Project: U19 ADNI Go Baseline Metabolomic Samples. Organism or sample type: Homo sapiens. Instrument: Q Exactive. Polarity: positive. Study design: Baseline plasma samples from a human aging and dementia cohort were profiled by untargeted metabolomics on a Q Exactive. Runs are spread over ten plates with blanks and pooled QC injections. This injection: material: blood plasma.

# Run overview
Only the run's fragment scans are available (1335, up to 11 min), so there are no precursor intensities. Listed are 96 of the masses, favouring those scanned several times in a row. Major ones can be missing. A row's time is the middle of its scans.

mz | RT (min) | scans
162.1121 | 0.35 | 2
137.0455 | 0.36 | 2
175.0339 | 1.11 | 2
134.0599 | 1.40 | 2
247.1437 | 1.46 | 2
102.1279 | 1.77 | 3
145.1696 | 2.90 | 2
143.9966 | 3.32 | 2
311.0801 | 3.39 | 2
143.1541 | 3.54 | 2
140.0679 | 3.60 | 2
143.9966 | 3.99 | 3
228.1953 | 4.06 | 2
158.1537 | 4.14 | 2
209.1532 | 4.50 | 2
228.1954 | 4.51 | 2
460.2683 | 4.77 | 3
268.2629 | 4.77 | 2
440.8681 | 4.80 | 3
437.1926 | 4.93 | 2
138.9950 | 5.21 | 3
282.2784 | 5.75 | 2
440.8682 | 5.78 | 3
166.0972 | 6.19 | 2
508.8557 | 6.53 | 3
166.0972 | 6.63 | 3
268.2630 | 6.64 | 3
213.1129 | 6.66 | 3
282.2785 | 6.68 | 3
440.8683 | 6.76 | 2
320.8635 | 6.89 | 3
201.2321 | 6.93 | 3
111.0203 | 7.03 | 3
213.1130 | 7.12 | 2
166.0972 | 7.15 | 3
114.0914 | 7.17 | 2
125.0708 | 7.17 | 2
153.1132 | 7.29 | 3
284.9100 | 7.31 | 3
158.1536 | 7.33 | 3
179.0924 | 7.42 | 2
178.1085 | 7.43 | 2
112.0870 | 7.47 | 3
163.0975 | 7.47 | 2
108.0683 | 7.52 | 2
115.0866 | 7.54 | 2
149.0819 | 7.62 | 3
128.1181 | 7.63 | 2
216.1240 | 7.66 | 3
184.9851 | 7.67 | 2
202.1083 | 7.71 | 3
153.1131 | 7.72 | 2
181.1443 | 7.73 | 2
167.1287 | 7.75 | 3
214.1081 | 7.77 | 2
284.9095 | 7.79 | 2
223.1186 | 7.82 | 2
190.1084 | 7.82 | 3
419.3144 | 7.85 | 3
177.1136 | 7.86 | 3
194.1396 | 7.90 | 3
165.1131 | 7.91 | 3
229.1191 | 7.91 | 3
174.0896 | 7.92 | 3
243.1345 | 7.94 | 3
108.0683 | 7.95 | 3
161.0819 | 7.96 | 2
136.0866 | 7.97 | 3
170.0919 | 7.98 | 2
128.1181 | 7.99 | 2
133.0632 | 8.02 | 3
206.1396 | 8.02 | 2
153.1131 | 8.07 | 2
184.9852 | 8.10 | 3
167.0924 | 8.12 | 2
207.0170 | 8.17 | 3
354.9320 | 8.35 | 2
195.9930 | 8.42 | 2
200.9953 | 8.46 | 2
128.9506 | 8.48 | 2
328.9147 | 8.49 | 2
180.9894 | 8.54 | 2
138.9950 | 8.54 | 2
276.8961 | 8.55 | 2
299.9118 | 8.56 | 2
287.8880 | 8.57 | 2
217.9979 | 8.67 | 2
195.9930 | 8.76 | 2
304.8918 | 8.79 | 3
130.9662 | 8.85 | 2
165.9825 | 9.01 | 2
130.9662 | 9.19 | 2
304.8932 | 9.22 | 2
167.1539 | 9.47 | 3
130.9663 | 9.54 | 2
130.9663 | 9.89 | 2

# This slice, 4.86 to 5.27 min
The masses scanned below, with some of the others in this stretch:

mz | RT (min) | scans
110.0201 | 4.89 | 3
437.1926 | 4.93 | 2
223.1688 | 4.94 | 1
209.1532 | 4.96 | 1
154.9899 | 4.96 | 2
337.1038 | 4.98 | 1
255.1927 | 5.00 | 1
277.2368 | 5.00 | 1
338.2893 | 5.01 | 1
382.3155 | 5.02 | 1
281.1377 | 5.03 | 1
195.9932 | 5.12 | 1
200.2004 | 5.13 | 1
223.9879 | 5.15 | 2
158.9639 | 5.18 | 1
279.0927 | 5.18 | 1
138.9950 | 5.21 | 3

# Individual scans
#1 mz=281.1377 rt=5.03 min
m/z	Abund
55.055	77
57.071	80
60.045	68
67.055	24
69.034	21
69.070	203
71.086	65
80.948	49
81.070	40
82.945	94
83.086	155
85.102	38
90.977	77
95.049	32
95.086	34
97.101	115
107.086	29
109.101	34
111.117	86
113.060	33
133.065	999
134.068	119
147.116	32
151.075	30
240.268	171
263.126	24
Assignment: Ion C15H21O5+, likely [M+H]+ of C15H20O5; structure open.
Peak assignments: 55.055 C4H7+ | 57.071 C4H9+ | 69.070 C5H9+ | 71.086 C5H11+ | 83.086 C6H11+ | 97.101 C7H13+ | 111.117 C8H15+ | 133.065 C9H9O+

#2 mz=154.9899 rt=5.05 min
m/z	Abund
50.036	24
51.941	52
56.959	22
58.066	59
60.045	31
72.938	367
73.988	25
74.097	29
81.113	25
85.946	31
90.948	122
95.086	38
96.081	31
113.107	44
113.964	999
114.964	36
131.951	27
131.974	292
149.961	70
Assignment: Reads as inorganic or metal-containing ion.

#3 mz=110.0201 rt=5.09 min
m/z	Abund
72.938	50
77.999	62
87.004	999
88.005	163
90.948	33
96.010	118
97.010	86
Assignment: Reads as inorganic or metal-containing ion. This scan alone may not settle the call.

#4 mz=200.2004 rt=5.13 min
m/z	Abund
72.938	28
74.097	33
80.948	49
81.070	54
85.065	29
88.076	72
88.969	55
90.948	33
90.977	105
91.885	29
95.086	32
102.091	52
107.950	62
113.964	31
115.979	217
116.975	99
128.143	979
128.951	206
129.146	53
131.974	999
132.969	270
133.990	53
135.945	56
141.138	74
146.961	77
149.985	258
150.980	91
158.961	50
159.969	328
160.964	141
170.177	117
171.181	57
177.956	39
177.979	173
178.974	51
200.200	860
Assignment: The ion is C12H26NO+. This scan alone may not settle the call. Some main peaks are unassigned, so the spectrum may be mixed.

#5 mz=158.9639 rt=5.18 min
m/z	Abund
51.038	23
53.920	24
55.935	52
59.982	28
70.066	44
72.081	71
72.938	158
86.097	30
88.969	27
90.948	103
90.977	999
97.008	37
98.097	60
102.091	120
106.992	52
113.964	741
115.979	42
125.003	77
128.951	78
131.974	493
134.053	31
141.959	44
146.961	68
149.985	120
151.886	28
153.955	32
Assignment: Reads as salt cluster ion.

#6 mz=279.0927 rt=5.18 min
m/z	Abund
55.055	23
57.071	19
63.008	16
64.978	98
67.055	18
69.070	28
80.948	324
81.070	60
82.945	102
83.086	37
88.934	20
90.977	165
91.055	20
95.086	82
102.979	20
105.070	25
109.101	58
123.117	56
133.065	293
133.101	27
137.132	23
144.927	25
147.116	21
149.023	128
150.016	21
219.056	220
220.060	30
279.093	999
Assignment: The ion is C18H16OP+.

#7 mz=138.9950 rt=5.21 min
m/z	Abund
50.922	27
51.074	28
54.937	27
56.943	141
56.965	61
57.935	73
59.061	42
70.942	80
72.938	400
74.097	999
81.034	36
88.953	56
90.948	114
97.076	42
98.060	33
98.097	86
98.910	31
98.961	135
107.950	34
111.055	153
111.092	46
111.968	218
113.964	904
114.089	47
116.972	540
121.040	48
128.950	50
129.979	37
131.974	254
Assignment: Reads as inorganic or metal-containing ion.

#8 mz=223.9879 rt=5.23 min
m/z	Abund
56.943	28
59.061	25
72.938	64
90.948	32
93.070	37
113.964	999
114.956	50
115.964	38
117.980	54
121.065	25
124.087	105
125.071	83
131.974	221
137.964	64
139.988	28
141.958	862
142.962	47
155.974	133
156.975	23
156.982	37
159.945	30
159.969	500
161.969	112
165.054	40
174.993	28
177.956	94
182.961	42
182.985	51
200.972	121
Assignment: Reads as inorganic or metal-containing ion.

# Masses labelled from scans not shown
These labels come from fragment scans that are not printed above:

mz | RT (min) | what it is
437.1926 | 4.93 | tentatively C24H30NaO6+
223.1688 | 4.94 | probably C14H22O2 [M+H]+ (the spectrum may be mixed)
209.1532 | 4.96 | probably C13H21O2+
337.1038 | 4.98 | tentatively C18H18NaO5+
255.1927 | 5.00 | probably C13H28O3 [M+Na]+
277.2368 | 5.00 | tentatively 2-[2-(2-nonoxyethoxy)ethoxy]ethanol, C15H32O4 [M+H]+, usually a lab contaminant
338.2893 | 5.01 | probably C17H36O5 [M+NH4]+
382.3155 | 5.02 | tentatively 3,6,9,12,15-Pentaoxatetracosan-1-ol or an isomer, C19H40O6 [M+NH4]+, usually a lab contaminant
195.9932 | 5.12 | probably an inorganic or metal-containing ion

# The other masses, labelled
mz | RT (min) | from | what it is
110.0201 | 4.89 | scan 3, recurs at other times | probably an inorganic or metal-containing ion (perhaps background, or a peak's tail)
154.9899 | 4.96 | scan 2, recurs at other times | probably an inorganic or metal-containing ion (perhaps background, or a peak's tail)
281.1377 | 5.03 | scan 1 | probably C15H20O5 [M+H]+
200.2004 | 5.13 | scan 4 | probably C12H26NO+ (the spectrum may be mixed)
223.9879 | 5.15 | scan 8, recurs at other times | probably an inorganic or metal-containing ion (perhaps background, or a peak's tail)
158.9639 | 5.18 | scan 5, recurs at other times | probably a salt cluster ion (perhaps background, or a peak's tail)
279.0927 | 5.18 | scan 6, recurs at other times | probably C18H16OP+ (perhaps background, or a peak's tail)
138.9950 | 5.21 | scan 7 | probably an inorganic or metal-containing ion